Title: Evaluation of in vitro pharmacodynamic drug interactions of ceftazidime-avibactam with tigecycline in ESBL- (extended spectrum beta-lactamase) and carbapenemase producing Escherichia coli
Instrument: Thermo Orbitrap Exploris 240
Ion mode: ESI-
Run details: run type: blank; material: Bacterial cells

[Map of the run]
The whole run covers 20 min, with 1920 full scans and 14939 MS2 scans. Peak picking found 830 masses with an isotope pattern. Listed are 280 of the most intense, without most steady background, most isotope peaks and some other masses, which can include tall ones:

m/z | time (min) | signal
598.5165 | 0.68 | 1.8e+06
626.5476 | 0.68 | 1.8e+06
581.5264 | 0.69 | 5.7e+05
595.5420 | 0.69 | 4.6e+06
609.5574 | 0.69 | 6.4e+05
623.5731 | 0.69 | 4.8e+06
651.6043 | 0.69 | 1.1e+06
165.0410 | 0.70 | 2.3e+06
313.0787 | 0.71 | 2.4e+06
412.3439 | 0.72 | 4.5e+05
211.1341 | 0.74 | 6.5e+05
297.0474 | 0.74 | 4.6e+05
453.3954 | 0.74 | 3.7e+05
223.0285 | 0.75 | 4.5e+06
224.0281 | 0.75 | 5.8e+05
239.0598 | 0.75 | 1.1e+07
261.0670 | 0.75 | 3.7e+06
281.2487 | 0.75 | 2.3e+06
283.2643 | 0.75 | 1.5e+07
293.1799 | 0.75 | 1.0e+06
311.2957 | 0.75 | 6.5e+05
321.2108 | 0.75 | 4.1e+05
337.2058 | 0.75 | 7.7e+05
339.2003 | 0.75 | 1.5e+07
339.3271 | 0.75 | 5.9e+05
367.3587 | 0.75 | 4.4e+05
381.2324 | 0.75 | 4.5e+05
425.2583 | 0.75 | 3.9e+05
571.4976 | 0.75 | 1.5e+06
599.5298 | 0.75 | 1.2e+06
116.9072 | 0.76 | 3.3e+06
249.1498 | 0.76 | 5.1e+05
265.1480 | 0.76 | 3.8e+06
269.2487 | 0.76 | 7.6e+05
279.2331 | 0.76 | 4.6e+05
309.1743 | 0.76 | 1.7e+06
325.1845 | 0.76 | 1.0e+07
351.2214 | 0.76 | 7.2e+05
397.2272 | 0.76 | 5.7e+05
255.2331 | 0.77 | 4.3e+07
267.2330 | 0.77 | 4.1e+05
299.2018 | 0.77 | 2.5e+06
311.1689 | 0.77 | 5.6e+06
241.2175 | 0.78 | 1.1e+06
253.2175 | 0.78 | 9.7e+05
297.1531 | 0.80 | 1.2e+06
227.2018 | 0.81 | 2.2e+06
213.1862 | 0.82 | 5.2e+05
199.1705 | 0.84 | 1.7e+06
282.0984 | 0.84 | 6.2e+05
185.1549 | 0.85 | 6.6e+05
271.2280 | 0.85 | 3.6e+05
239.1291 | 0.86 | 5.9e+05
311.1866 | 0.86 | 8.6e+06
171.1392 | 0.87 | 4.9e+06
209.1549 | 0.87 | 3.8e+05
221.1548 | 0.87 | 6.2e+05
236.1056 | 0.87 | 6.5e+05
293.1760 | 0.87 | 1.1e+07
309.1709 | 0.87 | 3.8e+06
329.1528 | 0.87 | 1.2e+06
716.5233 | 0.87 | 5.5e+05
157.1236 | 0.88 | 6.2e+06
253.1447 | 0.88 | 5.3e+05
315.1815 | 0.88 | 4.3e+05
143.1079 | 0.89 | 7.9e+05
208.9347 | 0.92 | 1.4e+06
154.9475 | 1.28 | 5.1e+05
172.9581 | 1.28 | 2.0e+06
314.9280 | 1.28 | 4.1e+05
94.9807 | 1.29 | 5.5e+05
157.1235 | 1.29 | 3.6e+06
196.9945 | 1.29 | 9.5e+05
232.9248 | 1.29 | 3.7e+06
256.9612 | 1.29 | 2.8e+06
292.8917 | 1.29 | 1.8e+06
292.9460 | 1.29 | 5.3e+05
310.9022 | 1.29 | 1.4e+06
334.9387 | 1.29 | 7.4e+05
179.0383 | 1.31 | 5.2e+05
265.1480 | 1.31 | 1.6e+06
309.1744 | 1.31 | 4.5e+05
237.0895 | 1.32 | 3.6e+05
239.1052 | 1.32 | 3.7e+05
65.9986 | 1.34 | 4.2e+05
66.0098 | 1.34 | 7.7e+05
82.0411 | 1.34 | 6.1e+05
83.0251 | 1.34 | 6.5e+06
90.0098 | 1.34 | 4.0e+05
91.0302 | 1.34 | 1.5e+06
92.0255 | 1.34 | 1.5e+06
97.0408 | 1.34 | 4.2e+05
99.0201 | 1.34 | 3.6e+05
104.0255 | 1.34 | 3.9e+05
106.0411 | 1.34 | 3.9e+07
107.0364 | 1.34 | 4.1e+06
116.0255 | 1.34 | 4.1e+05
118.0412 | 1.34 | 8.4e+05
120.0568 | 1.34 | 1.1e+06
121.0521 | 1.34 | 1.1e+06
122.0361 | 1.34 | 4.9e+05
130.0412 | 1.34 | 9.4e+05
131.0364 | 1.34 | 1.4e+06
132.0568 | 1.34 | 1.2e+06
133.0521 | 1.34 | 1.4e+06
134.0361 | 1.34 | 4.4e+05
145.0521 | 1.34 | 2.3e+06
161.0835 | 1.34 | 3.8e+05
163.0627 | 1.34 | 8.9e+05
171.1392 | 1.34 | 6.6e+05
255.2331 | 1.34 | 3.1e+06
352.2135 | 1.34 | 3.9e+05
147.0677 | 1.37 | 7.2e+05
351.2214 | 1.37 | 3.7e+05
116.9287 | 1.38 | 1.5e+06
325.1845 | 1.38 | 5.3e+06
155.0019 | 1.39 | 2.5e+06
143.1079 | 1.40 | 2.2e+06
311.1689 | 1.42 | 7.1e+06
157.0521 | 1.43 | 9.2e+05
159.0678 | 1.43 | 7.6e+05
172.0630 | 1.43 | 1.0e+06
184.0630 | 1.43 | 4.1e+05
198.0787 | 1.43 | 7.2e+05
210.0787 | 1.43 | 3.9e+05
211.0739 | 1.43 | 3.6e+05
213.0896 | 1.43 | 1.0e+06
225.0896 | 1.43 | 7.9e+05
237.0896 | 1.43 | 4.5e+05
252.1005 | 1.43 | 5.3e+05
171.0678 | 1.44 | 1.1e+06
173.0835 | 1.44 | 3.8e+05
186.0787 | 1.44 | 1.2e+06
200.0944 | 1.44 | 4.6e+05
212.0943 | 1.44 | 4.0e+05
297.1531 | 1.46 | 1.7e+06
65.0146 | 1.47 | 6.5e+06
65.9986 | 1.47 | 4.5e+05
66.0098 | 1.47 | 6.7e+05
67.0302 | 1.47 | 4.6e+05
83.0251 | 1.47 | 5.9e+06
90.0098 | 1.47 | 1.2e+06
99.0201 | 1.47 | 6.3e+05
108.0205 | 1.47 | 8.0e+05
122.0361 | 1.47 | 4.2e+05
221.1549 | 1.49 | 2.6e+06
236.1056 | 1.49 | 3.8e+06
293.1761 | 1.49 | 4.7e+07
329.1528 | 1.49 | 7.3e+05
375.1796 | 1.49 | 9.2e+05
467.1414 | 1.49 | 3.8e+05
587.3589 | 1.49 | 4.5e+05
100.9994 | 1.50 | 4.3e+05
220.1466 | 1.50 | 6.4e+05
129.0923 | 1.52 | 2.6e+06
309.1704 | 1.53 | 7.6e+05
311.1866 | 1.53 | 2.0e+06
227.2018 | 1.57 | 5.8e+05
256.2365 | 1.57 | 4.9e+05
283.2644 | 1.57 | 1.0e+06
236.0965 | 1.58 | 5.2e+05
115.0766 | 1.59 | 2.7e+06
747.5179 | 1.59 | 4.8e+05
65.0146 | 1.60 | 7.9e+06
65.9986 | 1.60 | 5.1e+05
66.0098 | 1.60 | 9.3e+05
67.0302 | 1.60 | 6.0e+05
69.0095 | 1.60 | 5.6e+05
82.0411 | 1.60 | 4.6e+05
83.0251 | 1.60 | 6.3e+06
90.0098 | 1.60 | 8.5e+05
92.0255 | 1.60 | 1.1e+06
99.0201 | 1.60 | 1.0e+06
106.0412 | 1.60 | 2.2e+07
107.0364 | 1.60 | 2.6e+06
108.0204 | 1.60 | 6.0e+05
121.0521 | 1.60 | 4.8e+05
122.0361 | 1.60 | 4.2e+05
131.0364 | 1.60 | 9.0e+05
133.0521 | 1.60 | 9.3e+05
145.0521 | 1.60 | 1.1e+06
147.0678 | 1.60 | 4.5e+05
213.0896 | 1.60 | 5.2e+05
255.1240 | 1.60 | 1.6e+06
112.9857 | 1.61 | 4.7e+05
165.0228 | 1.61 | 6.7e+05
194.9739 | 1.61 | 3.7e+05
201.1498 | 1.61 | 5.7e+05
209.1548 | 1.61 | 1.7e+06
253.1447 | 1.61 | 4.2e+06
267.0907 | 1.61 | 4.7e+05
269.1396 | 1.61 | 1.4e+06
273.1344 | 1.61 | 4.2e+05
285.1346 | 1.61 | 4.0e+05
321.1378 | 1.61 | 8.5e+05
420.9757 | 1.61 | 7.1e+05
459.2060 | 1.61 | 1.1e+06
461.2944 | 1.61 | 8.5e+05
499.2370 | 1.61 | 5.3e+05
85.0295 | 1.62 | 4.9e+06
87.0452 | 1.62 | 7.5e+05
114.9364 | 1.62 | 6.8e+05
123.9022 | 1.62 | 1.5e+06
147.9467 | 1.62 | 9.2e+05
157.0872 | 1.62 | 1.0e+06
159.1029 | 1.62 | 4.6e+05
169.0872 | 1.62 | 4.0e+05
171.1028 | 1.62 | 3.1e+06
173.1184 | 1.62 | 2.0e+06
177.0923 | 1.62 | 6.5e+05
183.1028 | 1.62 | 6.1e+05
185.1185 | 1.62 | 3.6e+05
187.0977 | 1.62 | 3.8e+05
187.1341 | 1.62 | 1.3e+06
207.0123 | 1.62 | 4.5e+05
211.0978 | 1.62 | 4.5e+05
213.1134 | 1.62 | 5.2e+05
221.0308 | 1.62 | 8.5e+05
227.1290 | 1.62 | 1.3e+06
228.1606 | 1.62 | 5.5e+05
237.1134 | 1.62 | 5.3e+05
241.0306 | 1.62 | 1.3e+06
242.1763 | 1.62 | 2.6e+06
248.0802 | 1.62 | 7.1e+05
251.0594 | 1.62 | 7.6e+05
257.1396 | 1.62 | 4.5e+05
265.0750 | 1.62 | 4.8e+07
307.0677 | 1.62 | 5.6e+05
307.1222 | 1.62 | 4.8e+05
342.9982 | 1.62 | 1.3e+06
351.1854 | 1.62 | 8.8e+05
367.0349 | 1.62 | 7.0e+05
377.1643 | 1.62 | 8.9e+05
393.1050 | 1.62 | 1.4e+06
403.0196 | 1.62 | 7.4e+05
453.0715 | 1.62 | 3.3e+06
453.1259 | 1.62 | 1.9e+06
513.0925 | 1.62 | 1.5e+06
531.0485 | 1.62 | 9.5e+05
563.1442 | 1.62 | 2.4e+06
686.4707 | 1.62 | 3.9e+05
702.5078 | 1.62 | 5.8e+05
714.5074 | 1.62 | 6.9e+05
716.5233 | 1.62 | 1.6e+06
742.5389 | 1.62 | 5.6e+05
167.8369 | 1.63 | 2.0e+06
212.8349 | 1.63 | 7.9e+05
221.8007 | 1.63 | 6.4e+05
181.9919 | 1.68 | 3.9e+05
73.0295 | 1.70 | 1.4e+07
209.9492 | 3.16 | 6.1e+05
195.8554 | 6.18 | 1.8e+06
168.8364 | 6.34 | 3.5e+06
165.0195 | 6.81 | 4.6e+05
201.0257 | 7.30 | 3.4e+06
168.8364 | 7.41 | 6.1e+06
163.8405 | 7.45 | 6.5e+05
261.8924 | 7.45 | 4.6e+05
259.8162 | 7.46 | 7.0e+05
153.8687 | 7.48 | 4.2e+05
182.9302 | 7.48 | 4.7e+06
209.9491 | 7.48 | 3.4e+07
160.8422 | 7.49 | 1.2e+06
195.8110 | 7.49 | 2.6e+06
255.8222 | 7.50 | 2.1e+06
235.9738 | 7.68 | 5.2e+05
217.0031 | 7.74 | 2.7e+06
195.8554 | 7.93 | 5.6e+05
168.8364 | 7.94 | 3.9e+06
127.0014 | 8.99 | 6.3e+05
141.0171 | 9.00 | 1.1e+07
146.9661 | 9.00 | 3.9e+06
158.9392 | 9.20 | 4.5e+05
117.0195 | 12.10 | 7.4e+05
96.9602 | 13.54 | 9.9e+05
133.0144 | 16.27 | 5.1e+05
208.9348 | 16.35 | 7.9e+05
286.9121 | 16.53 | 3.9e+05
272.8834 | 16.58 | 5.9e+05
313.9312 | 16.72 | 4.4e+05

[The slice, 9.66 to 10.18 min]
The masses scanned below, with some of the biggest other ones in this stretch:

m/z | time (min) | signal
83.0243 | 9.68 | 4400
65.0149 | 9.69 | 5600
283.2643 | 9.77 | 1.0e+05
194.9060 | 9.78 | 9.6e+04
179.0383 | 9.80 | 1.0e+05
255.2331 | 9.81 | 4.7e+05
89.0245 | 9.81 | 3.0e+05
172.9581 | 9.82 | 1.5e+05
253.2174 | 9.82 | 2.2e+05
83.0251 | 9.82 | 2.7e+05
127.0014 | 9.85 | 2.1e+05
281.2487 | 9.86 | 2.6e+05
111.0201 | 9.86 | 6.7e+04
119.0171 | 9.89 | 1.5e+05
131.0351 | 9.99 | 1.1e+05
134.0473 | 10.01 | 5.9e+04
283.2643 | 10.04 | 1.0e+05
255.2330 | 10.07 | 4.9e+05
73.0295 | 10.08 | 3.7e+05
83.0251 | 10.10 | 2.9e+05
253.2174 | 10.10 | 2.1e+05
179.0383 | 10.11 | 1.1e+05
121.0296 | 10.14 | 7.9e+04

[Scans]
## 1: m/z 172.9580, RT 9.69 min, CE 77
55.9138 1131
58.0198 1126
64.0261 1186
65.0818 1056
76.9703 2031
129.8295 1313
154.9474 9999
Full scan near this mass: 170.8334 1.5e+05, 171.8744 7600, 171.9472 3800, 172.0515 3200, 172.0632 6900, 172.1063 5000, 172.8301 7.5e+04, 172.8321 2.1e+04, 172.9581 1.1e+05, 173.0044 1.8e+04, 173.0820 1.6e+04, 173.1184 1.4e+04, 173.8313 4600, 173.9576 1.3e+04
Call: Best ion formula, uncertain: C2H5O5S2-. This scan alone may not settle the call. (p = 0.81) The spectrum may be mixed.
Assigned peaks: 154.9474: C2H3O4S2- loss of H2O; 76.9703: CHO2S- loss of CH4O3S

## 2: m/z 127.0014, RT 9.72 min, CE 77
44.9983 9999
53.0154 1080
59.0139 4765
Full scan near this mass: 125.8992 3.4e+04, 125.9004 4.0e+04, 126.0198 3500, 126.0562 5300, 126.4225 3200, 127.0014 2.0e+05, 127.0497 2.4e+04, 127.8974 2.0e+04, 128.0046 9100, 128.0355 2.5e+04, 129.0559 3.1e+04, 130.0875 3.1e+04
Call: Likely salt cluster ion: C3H4O4Na-. (p = 0.97)

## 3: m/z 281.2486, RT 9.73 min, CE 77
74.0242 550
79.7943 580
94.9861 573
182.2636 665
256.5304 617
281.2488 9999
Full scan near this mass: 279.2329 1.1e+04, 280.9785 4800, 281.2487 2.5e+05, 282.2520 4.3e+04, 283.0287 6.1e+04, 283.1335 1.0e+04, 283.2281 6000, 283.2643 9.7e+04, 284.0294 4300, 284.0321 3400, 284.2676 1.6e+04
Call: The ion is C18H33O2-. This scan alone may not settle the call.

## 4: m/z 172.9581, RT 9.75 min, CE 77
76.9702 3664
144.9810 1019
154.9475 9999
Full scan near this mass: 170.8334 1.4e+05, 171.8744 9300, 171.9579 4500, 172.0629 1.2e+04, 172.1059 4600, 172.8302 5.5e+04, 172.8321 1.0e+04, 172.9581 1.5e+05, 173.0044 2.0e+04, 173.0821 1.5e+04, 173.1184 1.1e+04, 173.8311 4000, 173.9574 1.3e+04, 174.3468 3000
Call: Best ion formula, uncertain: C2H5O5S2-. (p = 0.82).
Assigned peaks: 154.9475: C2H3O4S2- loss of H2O; 76.9702: CHO2S- loss of CH4O3S

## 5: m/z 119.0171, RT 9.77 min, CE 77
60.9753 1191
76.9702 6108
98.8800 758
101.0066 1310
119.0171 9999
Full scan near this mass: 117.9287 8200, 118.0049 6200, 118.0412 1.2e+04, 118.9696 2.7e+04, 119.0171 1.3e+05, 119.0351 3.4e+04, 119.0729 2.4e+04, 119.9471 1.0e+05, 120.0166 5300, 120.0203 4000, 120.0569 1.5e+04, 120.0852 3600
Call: Best ion formula, uncertain: C4H7O2S-. (p = 0.51).
Assigned peaks: 119.0171: C4H7O2S- (precursor); 101.0066: C4H5OS- loss of H2O; 76.9702: CHO2S- loss of C3H6; 60.9753: CHOS- loss of C3H6O

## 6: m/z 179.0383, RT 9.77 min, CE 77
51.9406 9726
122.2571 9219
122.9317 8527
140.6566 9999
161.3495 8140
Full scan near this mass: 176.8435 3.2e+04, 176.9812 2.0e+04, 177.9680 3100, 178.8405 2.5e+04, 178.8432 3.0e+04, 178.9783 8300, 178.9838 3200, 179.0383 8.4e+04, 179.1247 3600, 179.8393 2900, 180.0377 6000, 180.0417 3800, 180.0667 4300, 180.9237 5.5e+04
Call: Best ion formula, uncertain: C6H11O4S-. This scan alone may not settle the call. Much of the strong signal is not assigned to this ion.

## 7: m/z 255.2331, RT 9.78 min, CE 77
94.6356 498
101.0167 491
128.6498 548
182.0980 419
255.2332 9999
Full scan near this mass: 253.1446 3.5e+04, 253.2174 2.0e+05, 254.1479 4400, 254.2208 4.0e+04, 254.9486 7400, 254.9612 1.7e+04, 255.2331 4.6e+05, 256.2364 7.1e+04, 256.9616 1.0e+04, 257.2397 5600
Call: The ion is C16H31O2-. This scan alone may not settle the call.

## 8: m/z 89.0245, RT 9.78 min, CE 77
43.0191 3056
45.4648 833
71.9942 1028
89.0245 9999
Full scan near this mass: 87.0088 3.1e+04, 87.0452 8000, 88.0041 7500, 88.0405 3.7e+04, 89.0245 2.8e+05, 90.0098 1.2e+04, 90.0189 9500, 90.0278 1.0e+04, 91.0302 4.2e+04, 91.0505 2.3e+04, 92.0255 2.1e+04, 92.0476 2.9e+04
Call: The ion is C3H5O3-. This scan alone may not settle the call. (p = 0.98).
Assigned peaks: 89.0245: C3H5O3- (precursor); 43.0191: C2H3O- loss of CH2O2

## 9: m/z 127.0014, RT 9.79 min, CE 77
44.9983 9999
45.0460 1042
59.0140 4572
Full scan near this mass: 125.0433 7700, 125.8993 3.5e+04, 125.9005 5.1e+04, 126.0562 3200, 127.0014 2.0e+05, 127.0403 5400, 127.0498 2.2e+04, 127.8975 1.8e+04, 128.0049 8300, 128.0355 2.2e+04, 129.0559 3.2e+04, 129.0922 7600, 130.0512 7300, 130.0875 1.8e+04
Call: Likely salt cluster ion: C3H4O4Na-. (p = 0.96)

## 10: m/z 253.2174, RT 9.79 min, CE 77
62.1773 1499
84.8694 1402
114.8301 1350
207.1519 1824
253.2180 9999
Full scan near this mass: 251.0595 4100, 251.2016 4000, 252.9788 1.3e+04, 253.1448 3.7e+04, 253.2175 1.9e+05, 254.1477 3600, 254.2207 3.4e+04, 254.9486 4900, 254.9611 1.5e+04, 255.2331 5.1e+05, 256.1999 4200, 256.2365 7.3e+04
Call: The ion is C16H29O2-. This scan alone may not settle the call.

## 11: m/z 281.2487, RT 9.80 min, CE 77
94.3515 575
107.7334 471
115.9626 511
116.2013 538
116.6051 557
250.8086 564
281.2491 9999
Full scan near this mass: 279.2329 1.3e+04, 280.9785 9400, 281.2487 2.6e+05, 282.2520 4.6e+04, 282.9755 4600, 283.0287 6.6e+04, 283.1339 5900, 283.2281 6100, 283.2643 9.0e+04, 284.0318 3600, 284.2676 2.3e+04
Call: The ion is C18H33O2-. This scan alone may not settle the call.

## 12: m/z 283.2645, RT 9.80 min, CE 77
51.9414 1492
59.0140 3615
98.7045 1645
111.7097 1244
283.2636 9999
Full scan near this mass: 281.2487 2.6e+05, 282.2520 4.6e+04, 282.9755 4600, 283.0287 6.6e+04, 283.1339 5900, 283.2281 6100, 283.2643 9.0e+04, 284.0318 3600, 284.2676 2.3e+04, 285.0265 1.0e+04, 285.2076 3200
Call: The ion is C18H35O2-. This scan alone may not settle the call.

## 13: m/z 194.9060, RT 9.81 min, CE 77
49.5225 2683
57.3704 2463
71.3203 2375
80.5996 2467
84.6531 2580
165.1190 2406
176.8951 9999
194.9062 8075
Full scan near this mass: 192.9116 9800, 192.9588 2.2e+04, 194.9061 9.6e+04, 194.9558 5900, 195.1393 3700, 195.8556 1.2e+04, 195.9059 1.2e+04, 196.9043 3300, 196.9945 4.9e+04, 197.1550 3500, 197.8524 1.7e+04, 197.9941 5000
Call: Reads as inorganic or metal-containing ion. This scan alone may not settle the call. (p = 0.78)

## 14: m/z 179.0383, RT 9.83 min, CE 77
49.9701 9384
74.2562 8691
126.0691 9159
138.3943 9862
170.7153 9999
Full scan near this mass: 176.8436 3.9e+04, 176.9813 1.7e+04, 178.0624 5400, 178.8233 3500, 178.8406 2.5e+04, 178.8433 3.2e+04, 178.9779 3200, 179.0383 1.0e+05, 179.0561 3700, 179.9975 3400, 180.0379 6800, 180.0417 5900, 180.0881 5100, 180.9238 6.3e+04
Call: The ion is C6H11O4S-. This scan alone may not settle the call. Much of the strong signal is not assigned to this ion.

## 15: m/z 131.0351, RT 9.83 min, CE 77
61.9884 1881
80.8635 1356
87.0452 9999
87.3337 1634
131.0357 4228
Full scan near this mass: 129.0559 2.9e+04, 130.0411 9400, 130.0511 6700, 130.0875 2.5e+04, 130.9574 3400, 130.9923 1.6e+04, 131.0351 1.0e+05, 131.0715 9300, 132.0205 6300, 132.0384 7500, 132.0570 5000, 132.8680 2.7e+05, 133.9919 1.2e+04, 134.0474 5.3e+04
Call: The ion is C5H7O4-. (p = 1.00).
Assigned peaks: 131.0357: C5H7O4- (precursor); 87.0452: C4H7O2- loss of CO2

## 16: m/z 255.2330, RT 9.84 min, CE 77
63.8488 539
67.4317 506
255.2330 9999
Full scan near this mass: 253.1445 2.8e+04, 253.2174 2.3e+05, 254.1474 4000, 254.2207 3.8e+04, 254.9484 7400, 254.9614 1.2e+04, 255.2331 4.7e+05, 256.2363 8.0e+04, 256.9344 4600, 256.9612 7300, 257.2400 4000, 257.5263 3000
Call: The ion is C16H31O2-. This scan alone may not settle the call.

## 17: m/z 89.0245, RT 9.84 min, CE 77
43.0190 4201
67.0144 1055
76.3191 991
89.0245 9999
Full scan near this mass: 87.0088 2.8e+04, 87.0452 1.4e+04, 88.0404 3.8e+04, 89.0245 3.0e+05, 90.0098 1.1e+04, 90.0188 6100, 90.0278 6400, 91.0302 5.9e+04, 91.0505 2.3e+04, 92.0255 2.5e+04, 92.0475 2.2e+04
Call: The ion is C3H5O3-. This scan alone may not settle the call. (p = 0.98).
Assigned peaks: 89.0245: C3H5O3- (precursor); 43.0190: C2H3O- loss of CH2O2

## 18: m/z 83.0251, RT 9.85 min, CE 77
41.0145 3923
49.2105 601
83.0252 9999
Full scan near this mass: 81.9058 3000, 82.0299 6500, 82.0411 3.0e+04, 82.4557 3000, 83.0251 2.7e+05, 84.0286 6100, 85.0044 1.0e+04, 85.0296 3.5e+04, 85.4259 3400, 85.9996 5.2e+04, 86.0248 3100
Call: C3H3N2O-; most likely C3H4N2O as [M-H]-. No structure assigned. This scan alone may not settle the call. (p = 0.92).
Candidates for C3H4N2O [M-H]-, with the chance of each: N-cyanoacetamide, CC(=O)NC#N: 39%; none of these: 61%

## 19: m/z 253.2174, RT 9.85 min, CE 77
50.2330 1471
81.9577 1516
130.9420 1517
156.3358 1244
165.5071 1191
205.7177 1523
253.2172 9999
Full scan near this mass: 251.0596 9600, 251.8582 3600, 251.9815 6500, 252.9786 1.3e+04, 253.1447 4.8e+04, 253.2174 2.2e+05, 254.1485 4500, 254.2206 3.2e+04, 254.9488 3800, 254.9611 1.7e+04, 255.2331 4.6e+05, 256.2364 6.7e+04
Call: The ion is C16H29O2-. This scan alone may not settle the call.

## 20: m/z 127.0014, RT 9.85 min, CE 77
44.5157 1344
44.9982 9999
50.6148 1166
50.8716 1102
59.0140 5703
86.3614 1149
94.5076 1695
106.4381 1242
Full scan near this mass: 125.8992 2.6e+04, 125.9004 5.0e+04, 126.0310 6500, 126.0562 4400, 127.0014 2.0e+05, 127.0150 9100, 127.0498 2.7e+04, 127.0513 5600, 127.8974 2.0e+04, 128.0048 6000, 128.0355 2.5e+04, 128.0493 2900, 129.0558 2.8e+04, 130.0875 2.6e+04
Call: Likely salt cluster ion: C3H4O4Na-. (p = 0.97)

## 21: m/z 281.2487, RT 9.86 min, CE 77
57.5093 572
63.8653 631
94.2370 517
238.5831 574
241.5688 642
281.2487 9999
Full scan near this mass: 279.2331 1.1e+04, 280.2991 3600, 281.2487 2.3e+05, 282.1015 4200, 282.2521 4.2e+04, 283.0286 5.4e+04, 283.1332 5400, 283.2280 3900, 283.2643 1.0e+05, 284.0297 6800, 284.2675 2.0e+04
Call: The ion is C18H33O2-. This scan alone may not settle the call.

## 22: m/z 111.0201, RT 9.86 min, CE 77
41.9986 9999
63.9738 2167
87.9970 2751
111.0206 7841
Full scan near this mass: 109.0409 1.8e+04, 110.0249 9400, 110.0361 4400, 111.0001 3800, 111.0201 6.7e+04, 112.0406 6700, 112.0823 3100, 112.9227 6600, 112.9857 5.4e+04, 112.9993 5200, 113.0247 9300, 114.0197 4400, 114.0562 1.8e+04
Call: The ion is C4H3N2O2-. This scan alone may not settle the call. (p = 0.98).
Assigned peaks: 111.0206: C4H3N2O2- (precursor); 41.9986: CNO- loss of C3H3NO

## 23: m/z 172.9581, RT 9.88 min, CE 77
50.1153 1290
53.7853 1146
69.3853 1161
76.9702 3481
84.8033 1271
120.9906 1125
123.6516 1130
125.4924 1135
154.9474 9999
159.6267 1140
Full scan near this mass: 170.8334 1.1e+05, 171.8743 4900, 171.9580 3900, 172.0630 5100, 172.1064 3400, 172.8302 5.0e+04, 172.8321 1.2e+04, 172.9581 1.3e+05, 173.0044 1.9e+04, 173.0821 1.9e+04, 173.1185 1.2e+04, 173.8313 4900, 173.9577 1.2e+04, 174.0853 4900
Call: Best ion formula, uncertain: C2H5O5S2-. (p = 0.82).
Assigned peaks: 154.9474: C2H3O4S2- loss of H2O; 76.9702: CHO2S- loss of CH4O3S

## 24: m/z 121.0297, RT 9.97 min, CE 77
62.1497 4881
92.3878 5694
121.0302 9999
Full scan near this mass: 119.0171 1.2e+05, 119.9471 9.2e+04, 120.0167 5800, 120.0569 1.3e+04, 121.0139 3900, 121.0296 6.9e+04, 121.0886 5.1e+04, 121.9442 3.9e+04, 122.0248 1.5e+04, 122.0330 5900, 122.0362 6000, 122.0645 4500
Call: Best ion formula, uncertain: C7H5O2-. This scan alone may not settle the call. The spectrum may be mixed.

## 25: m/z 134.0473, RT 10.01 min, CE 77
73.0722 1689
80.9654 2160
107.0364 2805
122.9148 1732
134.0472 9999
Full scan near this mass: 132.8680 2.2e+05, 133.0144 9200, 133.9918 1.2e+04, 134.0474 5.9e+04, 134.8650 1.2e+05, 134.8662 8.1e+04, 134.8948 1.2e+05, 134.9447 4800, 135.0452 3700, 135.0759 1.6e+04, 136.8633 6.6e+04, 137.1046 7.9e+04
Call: Best ion formula, uncertain: C5H4N5-.

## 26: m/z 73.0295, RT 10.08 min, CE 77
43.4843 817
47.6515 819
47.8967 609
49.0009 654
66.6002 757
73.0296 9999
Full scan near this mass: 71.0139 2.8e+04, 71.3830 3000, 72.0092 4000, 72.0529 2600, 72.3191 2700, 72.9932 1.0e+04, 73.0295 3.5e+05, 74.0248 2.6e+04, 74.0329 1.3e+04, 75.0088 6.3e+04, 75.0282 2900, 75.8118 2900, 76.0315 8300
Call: Best ion formula, uncertain: C3H5O2-. This scan alone may not settle the call.

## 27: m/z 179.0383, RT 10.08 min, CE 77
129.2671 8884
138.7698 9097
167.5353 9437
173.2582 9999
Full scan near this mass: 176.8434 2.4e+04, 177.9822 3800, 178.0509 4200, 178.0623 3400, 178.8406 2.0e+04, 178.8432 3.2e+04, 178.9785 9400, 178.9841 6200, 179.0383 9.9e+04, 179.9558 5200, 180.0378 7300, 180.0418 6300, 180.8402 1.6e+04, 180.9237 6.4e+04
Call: Best ion formula, uncertain: C6H11O4S-. This scan alone may not settle the call. Much of the strong signal is not assigned to this ion.

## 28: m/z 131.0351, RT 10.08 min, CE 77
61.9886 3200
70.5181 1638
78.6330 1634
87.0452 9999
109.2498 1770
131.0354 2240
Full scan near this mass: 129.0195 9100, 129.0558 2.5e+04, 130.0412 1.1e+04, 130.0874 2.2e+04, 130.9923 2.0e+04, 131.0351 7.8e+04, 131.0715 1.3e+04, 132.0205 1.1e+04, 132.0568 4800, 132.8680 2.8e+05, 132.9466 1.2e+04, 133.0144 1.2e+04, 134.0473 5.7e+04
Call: The ion is C5H7O4-. (p = 1.00).
Assigned peaks: 131.0354: C5H7O4- (precursor); 87.0452: C4H7O2- loss of CO2

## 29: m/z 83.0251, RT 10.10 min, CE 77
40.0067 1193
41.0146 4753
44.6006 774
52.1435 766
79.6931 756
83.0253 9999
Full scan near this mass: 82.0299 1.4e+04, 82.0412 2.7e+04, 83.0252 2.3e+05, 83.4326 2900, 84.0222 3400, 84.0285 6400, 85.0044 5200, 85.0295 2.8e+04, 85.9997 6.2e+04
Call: C3H3N2O-; most likely C3H4N2O as [M-H]-. No structure assigned. (p = 0.98).
Candidates for C3H4N2O [M-H]-, with the chance of each: N-cyanoacetamide, CC(=O)NC#N: 45%; none of these: 55%

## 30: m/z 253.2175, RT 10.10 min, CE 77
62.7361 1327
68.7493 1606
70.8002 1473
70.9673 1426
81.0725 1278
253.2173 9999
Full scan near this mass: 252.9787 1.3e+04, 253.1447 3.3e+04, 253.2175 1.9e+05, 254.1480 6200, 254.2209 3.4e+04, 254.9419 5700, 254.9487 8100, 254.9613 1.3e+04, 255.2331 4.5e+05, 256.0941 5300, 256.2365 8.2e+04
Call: The ion is C16H29O2-. This scan alone may not settle the call.

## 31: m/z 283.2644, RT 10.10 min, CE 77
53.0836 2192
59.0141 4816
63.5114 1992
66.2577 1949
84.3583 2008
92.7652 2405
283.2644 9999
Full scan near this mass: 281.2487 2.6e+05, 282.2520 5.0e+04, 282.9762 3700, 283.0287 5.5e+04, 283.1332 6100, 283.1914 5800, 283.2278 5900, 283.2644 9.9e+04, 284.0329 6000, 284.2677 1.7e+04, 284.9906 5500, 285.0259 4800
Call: The ion is C18H35O2-. This scan alone may not settle the call.

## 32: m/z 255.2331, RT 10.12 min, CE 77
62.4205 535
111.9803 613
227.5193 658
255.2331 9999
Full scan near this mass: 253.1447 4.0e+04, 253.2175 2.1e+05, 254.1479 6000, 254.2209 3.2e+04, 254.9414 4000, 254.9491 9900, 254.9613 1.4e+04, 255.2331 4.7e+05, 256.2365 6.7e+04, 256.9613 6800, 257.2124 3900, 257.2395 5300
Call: The ion is C16H31O2-. This scan alone may not settle the call.

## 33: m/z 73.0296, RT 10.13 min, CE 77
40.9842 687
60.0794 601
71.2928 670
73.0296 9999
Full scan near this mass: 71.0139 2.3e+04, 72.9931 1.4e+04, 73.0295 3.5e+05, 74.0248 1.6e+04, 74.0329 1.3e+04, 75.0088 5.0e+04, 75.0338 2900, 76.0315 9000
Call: The ion is C3H5O2-. This scan alone may not settle the call.

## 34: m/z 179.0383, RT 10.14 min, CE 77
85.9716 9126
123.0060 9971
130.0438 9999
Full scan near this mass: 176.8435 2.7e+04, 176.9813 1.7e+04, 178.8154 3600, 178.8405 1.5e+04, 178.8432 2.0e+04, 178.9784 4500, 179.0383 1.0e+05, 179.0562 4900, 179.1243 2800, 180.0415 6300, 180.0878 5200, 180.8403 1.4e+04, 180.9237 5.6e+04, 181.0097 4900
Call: The ion is C6H11O4S-. This scan alone may not settle the call. Much of the strong signal is not assigned to this ion.

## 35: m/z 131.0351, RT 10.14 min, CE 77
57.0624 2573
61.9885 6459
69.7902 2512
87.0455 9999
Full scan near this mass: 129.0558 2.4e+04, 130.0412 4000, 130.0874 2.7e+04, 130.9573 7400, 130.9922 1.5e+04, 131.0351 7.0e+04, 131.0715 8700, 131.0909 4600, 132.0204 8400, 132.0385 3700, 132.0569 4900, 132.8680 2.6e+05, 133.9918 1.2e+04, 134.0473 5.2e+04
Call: Best ion formula, uncertain: C5H7O4-. Much of the strong signal is not assigned to this ion.

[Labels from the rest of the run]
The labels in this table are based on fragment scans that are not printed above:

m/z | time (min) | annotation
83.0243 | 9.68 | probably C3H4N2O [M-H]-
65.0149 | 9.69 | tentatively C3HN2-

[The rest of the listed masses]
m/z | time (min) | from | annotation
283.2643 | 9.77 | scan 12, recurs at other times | probably C18H35O2- (perhaps background, or a peak's tail)
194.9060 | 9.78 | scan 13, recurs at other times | probably an inorganic or metal-containing ion (perhaps background, or a peak's tail)
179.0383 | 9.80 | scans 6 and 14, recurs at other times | tentatively C6H11O4S- (the spectrum may be mixed) (perhaps background, or a peak's tail)
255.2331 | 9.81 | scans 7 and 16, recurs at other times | probably C16H31O2- (perhaps background, or a peak's tail)
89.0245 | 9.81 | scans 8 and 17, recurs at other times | probably C3H5O3- (perhaps background, or a peak's tail)
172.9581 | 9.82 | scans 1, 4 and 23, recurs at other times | tentatively C2H5O5S2- (the spectrum may be mixed) (perhaps background, or a peak's tail)
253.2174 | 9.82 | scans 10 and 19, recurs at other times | probably C16H29O2- (perhaps background, or a peak's tail)
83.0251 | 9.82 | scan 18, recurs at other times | probably C3H4N2O [M-H]- (perhaps background, or a peak's tail)
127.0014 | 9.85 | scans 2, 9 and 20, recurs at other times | probably a salt cluster ion (perhaps background, or a peak's tail)
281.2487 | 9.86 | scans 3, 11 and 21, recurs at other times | probably C18H33O2- (perhaps background, or a peak's tail)
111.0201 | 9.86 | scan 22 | probably C4H3N2O2-
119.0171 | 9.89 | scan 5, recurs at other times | tentatively C4H7O2S- (perhaps background, or a peak's tail)
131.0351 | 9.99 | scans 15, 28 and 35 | C5H7O4-
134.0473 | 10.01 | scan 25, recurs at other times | tentatively C5H4N5- (perhaps background, or a peak's tail)
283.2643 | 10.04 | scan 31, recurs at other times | probably C18H35O2- (perhaps background, or a peak's tail)
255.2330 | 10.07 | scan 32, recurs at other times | probably C16H31O2- (perhaps background, or a peak's tail)
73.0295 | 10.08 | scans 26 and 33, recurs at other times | tentatively C3H5O2- (perhaps background, or a peak's tail)
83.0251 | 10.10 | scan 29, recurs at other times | probably C3H4N2O [M-H]- (perhaps background, or a peak's tail)
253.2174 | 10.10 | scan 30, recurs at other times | probably C16H29O2- (perhaps background, or a peak's tail)
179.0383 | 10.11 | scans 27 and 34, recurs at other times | tentatively C6H11O4S- (the spectrum may be mixed) (perhaps background, or a peak's tail)
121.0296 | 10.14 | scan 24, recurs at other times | tentatively C7H5O2- (the spectrum may be mixed) (perhaps background, or a peak's tail)